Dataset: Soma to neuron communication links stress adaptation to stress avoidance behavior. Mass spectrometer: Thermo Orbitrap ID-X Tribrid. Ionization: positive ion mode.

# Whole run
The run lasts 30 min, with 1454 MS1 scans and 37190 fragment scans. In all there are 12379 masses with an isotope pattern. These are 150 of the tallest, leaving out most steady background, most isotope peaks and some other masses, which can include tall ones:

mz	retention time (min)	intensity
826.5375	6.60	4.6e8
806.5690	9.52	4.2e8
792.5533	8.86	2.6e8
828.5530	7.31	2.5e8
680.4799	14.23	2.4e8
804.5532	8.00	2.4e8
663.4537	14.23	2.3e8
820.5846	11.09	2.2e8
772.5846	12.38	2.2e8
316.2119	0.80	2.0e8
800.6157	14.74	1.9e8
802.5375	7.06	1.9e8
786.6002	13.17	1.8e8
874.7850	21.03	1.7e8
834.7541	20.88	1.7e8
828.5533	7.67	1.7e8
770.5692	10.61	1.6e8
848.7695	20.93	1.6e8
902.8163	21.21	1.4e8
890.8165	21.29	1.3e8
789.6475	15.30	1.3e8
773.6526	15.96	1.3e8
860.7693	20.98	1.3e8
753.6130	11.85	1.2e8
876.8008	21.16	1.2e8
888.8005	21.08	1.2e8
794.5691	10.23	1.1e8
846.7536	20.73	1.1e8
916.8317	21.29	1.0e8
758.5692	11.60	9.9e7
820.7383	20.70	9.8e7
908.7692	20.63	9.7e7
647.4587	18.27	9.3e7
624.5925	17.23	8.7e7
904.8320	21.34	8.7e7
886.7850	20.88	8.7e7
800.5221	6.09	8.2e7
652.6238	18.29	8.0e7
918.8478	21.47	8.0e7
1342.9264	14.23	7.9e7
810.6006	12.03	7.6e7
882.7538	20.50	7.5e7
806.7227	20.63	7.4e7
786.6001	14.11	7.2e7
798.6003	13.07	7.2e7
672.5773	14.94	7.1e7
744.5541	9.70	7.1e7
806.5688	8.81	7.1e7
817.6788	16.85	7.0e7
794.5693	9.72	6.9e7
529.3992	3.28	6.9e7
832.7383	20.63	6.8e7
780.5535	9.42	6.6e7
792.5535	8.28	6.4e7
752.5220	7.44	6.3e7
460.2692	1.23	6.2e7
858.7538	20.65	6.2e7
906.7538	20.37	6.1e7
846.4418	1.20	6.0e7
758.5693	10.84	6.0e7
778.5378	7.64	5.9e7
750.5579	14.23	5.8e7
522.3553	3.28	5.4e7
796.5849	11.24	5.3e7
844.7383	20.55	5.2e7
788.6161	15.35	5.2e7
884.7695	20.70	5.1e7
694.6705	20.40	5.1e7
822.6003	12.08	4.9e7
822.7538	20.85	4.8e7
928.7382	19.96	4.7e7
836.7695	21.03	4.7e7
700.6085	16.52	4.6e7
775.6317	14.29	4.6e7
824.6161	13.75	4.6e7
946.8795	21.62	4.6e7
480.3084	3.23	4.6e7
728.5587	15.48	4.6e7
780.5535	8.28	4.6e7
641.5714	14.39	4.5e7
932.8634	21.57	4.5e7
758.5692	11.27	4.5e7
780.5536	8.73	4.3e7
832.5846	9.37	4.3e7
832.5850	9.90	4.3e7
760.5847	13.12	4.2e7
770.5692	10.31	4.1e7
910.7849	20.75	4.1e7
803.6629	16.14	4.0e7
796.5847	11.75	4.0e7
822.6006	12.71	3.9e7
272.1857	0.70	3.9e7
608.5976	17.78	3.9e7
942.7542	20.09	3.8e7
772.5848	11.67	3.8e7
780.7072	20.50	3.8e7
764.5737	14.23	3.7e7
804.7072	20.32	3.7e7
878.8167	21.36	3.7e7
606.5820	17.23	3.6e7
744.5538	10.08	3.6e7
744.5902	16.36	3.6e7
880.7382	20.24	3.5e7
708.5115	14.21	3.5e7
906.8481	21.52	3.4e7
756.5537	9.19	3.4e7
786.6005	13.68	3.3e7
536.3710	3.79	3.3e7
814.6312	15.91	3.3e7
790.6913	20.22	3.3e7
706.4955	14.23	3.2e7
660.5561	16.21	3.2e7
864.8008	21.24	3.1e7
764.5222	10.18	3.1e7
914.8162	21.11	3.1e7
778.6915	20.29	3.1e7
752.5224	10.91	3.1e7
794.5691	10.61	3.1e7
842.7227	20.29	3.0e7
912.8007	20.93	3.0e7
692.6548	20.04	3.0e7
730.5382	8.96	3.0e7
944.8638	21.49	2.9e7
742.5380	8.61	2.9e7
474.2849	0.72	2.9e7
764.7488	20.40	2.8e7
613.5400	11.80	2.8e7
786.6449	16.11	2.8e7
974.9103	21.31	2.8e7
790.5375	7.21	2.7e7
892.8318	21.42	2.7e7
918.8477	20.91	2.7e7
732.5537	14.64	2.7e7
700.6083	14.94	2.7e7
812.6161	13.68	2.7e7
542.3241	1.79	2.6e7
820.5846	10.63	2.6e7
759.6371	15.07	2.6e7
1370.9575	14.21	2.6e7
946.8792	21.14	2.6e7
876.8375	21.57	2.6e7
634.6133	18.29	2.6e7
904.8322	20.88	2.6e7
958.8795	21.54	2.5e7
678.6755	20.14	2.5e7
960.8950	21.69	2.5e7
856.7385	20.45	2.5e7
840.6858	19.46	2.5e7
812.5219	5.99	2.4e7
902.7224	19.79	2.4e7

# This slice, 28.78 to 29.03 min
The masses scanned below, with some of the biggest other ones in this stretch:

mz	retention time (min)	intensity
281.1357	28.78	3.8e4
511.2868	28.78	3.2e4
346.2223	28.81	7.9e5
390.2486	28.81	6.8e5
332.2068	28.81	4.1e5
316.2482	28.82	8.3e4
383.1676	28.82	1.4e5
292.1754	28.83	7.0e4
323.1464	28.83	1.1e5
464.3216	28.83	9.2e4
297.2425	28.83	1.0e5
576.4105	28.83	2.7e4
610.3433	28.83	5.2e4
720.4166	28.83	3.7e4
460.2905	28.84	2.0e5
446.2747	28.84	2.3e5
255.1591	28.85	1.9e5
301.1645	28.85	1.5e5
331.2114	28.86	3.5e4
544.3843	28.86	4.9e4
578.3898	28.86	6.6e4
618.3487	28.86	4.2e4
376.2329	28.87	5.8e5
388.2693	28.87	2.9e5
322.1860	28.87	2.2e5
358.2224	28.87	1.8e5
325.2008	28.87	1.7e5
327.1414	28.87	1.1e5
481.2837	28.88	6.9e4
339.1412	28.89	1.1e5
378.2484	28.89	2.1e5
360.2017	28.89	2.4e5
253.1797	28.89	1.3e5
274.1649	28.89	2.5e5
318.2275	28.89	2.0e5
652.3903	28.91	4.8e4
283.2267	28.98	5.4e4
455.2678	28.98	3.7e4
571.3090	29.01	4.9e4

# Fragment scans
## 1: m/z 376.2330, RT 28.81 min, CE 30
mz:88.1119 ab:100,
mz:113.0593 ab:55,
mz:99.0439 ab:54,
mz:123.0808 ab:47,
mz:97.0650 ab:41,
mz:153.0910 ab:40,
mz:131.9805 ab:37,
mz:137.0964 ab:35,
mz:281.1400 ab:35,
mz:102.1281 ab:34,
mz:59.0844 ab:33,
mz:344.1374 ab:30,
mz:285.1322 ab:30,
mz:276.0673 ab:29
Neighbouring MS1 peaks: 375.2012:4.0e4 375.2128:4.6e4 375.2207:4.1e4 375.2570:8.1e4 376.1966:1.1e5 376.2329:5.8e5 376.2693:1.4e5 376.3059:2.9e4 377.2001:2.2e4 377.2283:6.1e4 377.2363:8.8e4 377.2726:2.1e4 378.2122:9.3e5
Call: Ion formula probably C18H34NO7+. This scan alone may not settle the call.
Peak formulas, by exact mass:
  153.0910 = C9H13O2+
  137.0964 = C9H13O+
  123.0808 = C8H11O+
  113.0593 = C6H9O2+
  102.1281 = C6H16N+
  99.0439 = C5H7O2+
  97.0650 = C6H9O+
  88.1119 = C5H14N+

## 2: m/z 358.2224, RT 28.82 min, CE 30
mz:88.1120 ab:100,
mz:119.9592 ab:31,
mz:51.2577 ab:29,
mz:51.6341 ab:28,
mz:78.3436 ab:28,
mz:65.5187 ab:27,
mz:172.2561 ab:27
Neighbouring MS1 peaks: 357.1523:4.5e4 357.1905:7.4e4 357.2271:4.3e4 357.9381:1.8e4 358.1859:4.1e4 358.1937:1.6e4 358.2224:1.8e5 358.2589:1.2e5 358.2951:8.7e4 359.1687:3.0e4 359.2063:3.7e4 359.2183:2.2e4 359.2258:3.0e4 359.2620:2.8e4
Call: Ion formula probably C18H32NO6+. This scan alone may not settle the call. Much of the strong signal is not assigned to this ion. The spectrum may be mixed.

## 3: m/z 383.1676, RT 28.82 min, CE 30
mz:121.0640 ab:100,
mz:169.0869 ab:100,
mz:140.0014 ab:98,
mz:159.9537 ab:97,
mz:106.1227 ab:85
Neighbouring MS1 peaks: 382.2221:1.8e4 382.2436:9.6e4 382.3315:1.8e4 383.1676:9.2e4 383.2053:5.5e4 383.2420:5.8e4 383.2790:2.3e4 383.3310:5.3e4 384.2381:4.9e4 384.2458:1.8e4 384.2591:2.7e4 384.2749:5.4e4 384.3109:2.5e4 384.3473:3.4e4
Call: Ion formula C17H28NaO8+; adduct and structure open. Another ion of the same compound would help confirm this. The spectrum may be mixed.

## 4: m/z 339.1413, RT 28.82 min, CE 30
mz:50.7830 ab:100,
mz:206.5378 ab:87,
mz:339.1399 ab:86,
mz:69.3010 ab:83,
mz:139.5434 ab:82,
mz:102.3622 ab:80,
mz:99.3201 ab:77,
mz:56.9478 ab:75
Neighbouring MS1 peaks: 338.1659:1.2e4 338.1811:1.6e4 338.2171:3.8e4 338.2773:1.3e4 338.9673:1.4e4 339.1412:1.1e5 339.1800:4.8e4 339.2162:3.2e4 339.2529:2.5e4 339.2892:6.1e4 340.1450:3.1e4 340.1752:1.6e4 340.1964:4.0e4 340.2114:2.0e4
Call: Ion formula C15H24NaO7+; adduct and structure open. Another ion of the same compound would help confirm this. Much of the strong signal is not assigned to this ion. The spectrum may be mixed.

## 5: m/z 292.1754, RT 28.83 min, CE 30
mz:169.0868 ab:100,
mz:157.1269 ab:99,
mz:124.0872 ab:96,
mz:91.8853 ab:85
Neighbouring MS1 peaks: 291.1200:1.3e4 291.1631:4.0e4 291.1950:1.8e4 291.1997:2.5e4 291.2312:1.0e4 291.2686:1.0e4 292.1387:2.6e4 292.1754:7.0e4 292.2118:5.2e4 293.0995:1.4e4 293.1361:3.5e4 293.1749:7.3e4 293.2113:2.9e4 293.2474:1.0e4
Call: Ion formula probably C13H26NO6+. Another ion of the same compound would help confirm this. Much of the strong signal is not assigned to this ion. The spectrum may be mixed.

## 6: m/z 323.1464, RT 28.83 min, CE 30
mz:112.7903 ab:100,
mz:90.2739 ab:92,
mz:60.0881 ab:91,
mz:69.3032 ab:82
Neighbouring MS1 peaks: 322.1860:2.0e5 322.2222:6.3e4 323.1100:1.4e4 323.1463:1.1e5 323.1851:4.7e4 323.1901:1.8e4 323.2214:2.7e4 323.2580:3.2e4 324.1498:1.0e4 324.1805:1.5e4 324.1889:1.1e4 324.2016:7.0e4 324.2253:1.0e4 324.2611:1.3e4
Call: Ion formula C15H24NaO6+; adduct and structure open. Another ion of the same compound would help confirm this. Much of the strong signal is not assigned to this ion. The spectrum may be mixed.

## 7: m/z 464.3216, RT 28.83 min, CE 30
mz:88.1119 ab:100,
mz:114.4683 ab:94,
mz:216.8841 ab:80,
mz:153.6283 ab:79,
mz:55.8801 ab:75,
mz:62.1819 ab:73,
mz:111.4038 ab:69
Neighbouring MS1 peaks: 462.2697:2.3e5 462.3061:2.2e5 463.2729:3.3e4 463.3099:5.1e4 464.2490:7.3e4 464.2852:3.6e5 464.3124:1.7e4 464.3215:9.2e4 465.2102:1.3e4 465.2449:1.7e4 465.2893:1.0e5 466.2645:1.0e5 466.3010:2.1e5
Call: Ion formula probably C23H46NO8+. Another ion of the same compound would help confirm this. Much of the strong signal is not assigned to this ion. The spectrum may be mixed.

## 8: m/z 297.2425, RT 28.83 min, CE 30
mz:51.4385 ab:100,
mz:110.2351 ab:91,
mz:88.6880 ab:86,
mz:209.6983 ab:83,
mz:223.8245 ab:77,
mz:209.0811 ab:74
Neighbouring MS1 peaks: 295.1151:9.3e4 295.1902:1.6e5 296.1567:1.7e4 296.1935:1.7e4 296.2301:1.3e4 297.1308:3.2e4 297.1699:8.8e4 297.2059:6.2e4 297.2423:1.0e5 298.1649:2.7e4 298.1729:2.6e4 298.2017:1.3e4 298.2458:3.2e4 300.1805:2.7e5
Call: Ion formula probably C18H33O3+. This scan alone may not settle the call. Much of the strong signal is not assigned to this ion. The spectrum may be mixed.

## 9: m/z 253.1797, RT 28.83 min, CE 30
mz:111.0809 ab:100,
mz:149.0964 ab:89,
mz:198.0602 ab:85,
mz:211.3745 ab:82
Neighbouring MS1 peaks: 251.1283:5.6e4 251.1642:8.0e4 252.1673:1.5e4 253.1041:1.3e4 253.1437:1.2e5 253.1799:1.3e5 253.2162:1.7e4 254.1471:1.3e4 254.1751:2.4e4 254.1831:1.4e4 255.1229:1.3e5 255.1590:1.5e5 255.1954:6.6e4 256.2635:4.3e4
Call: Ion formula C15H25O3+; adduct and structure open. The spectrum may be mixed.
Peak formulas, by exact mass:
  149.0964 = C10H13O+
  111.0809 = C7H11O+
Chance of each structure:
  2-Hydroxyisodavanone D, C=CC1(C)CCC(C(C)C(=O)C=CC(C)(C)O)O1 as [M+H]+ (26%)
  C=CC1(C)CCC(C(C)C2(O)CC(C(C)C)OO2)O1 as [M+H-H2O]+ (6%)
  not listed (68%)

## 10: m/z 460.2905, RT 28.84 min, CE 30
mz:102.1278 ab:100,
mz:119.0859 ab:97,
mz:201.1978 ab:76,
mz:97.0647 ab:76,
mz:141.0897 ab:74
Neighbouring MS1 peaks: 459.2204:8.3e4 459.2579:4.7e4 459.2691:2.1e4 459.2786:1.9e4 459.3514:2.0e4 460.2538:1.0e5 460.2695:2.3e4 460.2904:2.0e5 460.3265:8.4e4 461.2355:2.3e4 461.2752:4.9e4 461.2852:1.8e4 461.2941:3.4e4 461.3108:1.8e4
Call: Ion formula probably C23H42NO8+. This scan alone may not settle the call. The spectrum may be mixed.
Peak formulas, by exact mass:
  119.0859 = C9H11+
  102.1278 = C6H16N+
  97.0647 = C6H9O+

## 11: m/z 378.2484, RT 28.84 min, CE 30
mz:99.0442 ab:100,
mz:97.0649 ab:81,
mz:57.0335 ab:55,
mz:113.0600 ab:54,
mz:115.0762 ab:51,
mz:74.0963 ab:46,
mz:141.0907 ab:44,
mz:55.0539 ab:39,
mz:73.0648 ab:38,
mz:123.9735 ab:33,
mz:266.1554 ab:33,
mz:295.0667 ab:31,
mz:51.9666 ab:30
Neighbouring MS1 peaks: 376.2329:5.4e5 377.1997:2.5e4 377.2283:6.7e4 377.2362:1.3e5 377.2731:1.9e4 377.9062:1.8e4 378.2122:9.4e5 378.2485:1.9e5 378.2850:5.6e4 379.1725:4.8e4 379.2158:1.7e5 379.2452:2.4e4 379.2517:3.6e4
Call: Ion formula probably C18H36NO7+. The spectrum may be mixed.
Peak formulas, by exact mass:
  141.0907 = C8H13O2+
  113.0600 = C6H9O2+
  99.0442 = C5H7O2+
  97.0649 = C6H9O+
  73.0648 = C4H9O+
  57.0335 = C3H5O+
  55.0539 = C4H7+

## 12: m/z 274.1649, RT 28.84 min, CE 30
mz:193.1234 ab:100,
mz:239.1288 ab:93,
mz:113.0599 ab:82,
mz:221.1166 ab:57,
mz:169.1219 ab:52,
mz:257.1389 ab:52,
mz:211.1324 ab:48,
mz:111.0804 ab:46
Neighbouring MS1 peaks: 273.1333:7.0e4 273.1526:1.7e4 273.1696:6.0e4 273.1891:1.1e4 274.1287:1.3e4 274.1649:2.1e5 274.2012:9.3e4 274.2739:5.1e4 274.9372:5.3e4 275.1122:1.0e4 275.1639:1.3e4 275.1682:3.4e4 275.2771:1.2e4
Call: Likely formula C13H20O5 ([M+NH4]+, ion C13H24NO5+). The spectrum may be mixed.
Peak formulas, by exact mass:
  257.1389 = C13H21O5+ (NH3 lost)
  221.1166 = C13H17O3+ (2 H2O + NH3 lost)
  211.1324 = C12H19O3+ (CH5NO2 lost)
  169.1219 = C10H17O2+
  113.0599 = C6H9O2+
  111.0804 = C7H11O+
Chance of each structure for C13H20O5 [M+NH4]+:
  CC1CC(C)(C2OC(=O)C(C)C(O)C2C)OC1=O (20%)
  CC(=O)C1(C)CC2(O)CC(C)(C(C)=O)OC2(C)O1 (8%)
  not listed (72%)

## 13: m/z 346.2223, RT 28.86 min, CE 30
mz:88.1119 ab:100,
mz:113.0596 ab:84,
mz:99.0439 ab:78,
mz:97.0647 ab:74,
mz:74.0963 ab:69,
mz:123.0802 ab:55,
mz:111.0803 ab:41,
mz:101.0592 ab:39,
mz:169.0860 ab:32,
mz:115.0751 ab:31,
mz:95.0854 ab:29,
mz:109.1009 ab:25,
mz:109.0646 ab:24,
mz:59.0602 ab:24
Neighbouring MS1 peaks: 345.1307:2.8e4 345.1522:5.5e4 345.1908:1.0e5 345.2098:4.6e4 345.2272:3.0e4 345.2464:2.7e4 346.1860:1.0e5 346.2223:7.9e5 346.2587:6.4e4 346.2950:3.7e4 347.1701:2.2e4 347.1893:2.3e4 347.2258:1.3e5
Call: Ion formula probably C17H32NO6+. This scan alone may not settle the call.
Peak formulas, by exact mass:
  169.0860 = C9H13O3+
  123.0802 = C8H11O+
  115.0751 = C6H11O2+
  113.0596 = C6H9O2+
  111.0803 = C7H11O+
  109.1009 = C8H13+
  109.0646 = C7H9O+
  101.0592 = C5H9O2+
  99.0439 = C5H7O2+
  97.0647 = C6H9O+
  95.0854 = C7H11+
  88.1119 = C5H14N+
  74.0963 = C4H12N+

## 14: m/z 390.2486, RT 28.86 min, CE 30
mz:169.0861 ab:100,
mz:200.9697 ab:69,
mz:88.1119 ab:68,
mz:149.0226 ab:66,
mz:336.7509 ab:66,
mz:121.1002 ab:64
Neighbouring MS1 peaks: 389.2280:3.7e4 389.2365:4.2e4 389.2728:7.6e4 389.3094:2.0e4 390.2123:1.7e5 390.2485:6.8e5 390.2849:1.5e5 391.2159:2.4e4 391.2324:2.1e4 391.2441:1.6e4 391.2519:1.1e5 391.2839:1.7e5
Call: Ion formula probably C19H36NO7+. This scan alone may not settle the call.
Peak formulas, by exact mass:
  169.0861 = C9H13O3+
  149.0226 = C8H5O3+
  121.1002 = C9H13+
  88.1119 = C5H14N+

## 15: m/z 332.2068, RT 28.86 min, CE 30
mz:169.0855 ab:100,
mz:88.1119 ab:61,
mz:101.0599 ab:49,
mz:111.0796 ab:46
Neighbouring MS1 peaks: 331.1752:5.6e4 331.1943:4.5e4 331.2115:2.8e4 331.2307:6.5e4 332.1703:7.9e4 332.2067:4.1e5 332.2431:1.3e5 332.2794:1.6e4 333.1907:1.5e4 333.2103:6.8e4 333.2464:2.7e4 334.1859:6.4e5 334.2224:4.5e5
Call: Ion formula probably C16H30NO6+. This scan alone may not settle the call.
Peak formulas, by exact mass:
  169.0855 = C9H13O3+
  111.0796 = C7H11O+
  101.0599 = C5H9O2+
  88.1119 = C5H14N+

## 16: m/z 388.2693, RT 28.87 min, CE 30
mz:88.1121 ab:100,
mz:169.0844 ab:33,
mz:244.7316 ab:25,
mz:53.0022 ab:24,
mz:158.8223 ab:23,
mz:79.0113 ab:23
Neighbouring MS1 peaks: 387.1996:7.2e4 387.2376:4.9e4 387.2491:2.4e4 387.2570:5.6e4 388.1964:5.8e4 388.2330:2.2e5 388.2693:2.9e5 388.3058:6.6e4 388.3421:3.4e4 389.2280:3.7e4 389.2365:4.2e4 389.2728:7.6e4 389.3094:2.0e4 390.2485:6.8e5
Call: Ion formula probably C20H38NO6+. This scan alone may not settle the call. The spectrum may be mixed.
Peak formulas, by exact mass:
  88.1121 = C5H14N+
  53.0022 = C3HO+

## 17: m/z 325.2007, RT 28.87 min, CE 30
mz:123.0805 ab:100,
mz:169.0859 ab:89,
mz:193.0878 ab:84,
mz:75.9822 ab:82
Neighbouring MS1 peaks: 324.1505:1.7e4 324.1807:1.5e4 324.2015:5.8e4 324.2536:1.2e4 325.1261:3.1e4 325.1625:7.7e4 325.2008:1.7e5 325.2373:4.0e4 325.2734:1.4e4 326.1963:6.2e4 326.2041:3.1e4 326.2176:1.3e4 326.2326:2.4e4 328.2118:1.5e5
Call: Ion formula C18H29O5+; adduct and structure open. This scan alone may not settle the call.
Peak formulas, by exact mass:
  169.0859 = C9H13O3+
  123.0805 = C8H11O+
Chance of each structure for C18H28O5 [M+H]+:
  CC(C)CC1C(=O)OC2OC3(C)CCC4C(C)CCC1C24OO3 (33%)
  C=C(C)OC1OC2OC3(C)CCC4C(C)CCC(C1C)C24OO3 (5%)
  CC(C)C1C(=O)OC2OC3(C)CCC4C(C)CCC1(C)C24OO3 (3%)
  not listed (59%)

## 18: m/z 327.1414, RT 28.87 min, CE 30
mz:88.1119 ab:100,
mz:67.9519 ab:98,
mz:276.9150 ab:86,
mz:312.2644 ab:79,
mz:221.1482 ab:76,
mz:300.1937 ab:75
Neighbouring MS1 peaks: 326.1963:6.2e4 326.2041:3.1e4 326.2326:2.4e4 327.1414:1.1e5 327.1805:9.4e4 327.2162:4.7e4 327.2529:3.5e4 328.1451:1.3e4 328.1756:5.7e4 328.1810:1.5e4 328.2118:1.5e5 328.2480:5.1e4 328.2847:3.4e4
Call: Ion formula probably C14H24NaO7+. Another ion of the same compound would help confirm this. Much of the strong signal is not assigned to this ion. The spectrum may be mixed.

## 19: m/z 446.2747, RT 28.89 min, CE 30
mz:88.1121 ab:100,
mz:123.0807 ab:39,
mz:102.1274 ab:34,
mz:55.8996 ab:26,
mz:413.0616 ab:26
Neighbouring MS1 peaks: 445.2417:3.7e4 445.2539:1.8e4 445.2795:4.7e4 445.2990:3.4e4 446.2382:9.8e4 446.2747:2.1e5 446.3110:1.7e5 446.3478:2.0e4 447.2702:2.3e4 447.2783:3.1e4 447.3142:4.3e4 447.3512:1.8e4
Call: Ion formula probably C22H40NO8+. This scan alone may not settle the call. The spectrum may be mixed.
Peak formulas, by exact mass:
  123.0807 = C8H11O+
  102.1274 = C6H16N+
  88.1121 = C5H14N+

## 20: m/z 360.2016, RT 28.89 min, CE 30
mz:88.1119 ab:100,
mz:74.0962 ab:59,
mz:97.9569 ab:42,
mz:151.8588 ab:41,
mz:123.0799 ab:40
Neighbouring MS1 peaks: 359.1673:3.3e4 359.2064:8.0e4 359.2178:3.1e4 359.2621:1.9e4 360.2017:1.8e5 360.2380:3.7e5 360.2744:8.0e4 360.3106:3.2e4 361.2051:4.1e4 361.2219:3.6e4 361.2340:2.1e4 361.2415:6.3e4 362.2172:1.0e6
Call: Ion formula probably C17H30NO7+. This scan alone may not settle the call. The spectrum may be mixed.
Peak formulas, by exact mass:
  123.0799 = C8H11O+
  88.1119 = C5H14N+
  74.0962 = C4H12N+

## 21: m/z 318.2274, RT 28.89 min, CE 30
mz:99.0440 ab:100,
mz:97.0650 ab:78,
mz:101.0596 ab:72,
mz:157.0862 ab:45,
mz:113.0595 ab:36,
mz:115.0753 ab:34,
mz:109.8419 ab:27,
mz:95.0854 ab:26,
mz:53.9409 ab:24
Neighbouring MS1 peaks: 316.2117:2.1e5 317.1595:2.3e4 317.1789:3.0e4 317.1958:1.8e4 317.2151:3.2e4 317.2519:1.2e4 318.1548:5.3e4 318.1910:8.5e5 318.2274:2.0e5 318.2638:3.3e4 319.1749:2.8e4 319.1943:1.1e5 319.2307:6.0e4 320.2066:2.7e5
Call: Ion formula probably C16H32NO5+. The spectrum may be mixed.
Peak formulas, by exact mass:
  157.0862 = C8H13O3+
  115.0753 = C6H11O2+
  113.0595 = C6H9O2+
  101.0596 = C5H9O2+
  99.0440 = C5H7O2+
  97.0650 = C6H9O+
  95.0854 = C7H11+

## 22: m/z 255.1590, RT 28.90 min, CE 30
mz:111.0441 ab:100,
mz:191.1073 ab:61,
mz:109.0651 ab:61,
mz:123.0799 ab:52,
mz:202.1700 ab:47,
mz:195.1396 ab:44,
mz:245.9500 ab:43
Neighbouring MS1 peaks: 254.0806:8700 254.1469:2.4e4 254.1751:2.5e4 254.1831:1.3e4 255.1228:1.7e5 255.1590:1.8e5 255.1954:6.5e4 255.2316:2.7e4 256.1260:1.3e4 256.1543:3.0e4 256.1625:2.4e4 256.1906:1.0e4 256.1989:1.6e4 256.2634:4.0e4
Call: Ion formula probably C14H23O4+. The spectrum may be mixed.
Peak formulas, by exact mass:
  191.1073 = C12H15O2+
  123.0799 = C8H11O+
  111.0441 = C6H7O2+
  109.0651 = C7H9O+
Chance of each structure for C14H22O4 [M+H]+:
  CCOC12CC(C)C(=O)C(C)=C1OC(C)CC2O (16%)
  not listed (84%)

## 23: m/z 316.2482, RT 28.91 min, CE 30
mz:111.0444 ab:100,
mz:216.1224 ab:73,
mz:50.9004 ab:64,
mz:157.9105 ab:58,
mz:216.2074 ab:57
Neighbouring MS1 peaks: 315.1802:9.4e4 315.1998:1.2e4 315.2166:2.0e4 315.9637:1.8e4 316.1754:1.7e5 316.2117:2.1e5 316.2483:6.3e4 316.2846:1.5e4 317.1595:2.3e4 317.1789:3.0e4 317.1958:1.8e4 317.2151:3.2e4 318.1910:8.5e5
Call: Ion formula C17H34NO4+; adduct and structure open.
Peak formulas, by exact mass:
  216.1224 = C10H18NO4+
  111.0444 = C6H7O2+

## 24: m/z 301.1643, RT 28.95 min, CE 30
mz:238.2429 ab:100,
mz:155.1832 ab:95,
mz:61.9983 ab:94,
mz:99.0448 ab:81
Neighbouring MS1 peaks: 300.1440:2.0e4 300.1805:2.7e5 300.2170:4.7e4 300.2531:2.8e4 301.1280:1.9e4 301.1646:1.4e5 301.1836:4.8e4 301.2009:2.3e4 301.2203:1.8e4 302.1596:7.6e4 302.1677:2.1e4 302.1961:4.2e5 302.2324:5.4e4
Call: Ion formula probably C15H25O6+. Another ion of the same compound would help confirm this. Much of the strong signal is not assigned to this ion.

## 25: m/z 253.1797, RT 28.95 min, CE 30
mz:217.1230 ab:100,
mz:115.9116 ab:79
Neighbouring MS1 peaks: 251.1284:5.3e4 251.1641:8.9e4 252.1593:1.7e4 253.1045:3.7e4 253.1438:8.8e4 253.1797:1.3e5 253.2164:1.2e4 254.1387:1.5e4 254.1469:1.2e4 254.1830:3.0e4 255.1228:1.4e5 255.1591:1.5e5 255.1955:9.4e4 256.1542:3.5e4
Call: Ion formula C15H25O3+; adduct and structure open. This scan alone may not settle the call. The spectrum may be mixed.

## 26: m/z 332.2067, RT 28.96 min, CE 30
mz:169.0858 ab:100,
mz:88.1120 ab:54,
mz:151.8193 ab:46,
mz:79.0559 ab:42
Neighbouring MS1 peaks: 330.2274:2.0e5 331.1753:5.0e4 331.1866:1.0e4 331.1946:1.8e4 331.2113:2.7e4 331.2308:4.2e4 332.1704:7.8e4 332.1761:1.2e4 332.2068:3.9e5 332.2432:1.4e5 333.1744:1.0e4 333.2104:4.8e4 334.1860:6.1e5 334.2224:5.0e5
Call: Ion formula probably C16H30NO6+. This scan alone may not settle the call.
Peak formulas, by exact mass:
  169.0858 = C9H13O3+
  88.1120 = C5H14N+

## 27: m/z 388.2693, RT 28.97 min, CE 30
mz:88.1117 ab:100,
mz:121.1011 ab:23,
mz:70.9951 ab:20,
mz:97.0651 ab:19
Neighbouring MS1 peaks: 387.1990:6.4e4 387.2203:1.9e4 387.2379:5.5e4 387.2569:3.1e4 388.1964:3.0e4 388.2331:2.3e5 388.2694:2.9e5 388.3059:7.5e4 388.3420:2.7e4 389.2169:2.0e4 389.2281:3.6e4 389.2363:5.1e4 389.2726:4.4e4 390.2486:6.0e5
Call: Ion formula probably C20H38NO6+. This scan alone may not settle the call. The spectrum may be mixed.
Peak formulas, by exact mass:
  121.1011 = C9H13+
  97.0651 = C6H9O+
  88.1117 = C5H14N+

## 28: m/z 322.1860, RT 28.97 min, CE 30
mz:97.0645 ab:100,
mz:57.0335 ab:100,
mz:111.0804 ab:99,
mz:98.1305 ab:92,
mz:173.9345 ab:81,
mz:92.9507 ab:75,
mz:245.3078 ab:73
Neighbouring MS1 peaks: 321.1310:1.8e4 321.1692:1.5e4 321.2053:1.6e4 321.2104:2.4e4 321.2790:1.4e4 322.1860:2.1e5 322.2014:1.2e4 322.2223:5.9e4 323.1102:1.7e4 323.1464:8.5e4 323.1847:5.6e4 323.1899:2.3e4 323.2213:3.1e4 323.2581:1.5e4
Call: Ion formula C14H28NO7+; adduct and structure open. This scan alone may not settle the call. Much of the strong signal is not assigned to this ion.

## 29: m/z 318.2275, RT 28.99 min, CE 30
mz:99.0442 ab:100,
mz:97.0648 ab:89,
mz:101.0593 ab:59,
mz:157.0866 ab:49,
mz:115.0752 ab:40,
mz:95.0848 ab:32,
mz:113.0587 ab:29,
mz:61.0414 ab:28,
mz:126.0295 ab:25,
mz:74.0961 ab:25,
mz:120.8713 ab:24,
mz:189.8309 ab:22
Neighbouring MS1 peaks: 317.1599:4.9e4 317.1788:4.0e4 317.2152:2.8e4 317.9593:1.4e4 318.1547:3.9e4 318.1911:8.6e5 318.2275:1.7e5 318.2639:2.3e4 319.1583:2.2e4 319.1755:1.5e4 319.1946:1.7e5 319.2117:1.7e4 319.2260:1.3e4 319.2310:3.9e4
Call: Ion formula probably C16H32NO5+. The spectrum may be mixed.
Peak formulas, by exact mass:
  157.0866 = C8H13O3+
  115.0752 = C6H11O2+
  113.0587 = C6H9O2+
  101.0593 = C5H9O2+
  99.0442 = C5H7O2+
  97.0648 = C6H9O+
  95.0848 = C7H11+
  74.0961 = C4H12N+

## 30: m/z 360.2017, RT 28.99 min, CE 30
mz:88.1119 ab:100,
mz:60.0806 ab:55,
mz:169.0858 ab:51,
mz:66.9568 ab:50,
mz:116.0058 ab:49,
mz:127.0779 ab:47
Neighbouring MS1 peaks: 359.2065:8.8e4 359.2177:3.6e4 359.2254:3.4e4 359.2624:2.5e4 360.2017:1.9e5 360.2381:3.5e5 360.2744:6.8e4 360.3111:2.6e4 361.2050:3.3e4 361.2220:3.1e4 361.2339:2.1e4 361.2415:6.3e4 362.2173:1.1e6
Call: Ion formula probably C17H30NO7+. This scan alone may not settle the call. The spectrum may be mixed.
Peak formulas, by exact mass:
  169.0858 = C9H13O3+
  88.1119 = C5H14N+
  60.0806 = C3H10N+

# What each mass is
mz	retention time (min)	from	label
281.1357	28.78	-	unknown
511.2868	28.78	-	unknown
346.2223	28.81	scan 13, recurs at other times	tentatively C17H32NO6+ (perhaps background, or a peak's tail)
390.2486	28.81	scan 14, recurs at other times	tentatively C19H36NO7+ (perhaps background, or a peak's tail)
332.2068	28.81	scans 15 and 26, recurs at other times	tentatively C16H30NO6+ (perhaps background, or a peak's tail)
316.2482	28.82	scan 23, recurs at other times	C17H34NO4+ (perhaps background, or a peak's tail)
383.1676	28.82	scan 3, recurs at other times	probably C17H28NaO8+ (the spectrum may be mixed) (perhaps background, or a peak's tail)
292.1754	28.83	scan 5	tentatively C13H26NO6+ (the spectrum may be mixed)
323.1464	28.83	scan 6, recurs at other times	probably C15H24NaO6+ (the spectrum may be mixed) (perhaps background, or a peak's tail)
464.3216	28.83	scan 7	tentatively C23H46NO8+ (the spectrum may be mixed)
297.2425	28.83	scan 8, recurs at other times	tentatively C18H33O3+ (the spectrum may be mixed) (perhaps background, or a peak's tail)
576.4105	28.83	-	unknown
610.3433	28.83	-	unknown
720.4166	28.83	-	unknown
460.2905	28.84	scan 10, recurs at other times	tentatively C23H42NO8+ (the spectrum may be mixed) (perhaps background, or a peak's tail)
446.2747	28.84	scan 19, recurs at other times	tentatively C22H40NO8+ (the spectrum may be mixed) (perhaps background, or a peak's tail)
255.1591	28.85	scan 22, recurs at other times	tentatively C14H23O4+ (the spectrum may be mixed) (perhaps background, or a peak's tail)
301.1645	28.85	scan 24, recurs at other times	tentatively C15H25O6+ (the spectrum may be mixed) (perhaps background, or a peak's tail)
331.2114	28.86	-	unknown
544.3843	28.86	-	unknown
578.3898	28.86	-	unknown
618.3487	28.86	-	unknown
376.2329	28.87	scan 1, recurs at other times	tentatively C18H34NO7+ (perhaps background, or a peak's tail)
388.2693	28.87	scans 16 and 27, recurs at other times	tentatively C20H38NO6+ (the spectrum may be mixed) (perhaps background, or a peak's tail)
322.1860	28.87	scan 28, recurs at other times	probably C14H28NO7+ (the spectrum may be mixed) (perhaps background, or a peak's tail)
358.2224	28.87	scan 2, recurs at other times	tentatively C18H32NO6+ (the spectrum may be mixed) (perhaps background, or a peak's tail)
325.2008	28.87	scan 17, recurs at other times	probably C18H29O5+ (perhaps background, or a peak's tail)
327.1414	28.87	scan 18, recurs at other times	tentatively C14H24NaO7+ (the spectrum may be mixed) (perhaps background, or a peak's tail)
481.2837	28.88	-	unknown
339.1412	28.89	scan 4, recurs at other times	probably C15H24NaO7+ (the spectrum may be mixed) (perhaps background, or a peak's tail)
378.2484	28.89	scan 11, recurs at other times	tentatively C18H36NO7+ (the spectrum may be mixed) (perhaps background, or a peak's tail)
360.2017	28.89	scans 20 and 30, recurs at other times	tentatively C17H30NO7+ (the spectrum may be mixed) (perhaps background, or a peak's tail)
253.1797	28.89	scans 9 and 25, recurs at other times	C15H25O3+ (the spectrum may be mixed) (perhaps background, or a peak's tail)
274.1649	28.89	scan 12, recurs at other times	probably C13H20O5 [M+NH4]+ (the spectrum may be mixed) (perhaps background, or a peak's tail)
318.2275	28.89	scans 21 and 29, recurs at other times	tentatively C16H32NO5+ (the spectrum may be mixed) (perhaps background, or a peak's tail)
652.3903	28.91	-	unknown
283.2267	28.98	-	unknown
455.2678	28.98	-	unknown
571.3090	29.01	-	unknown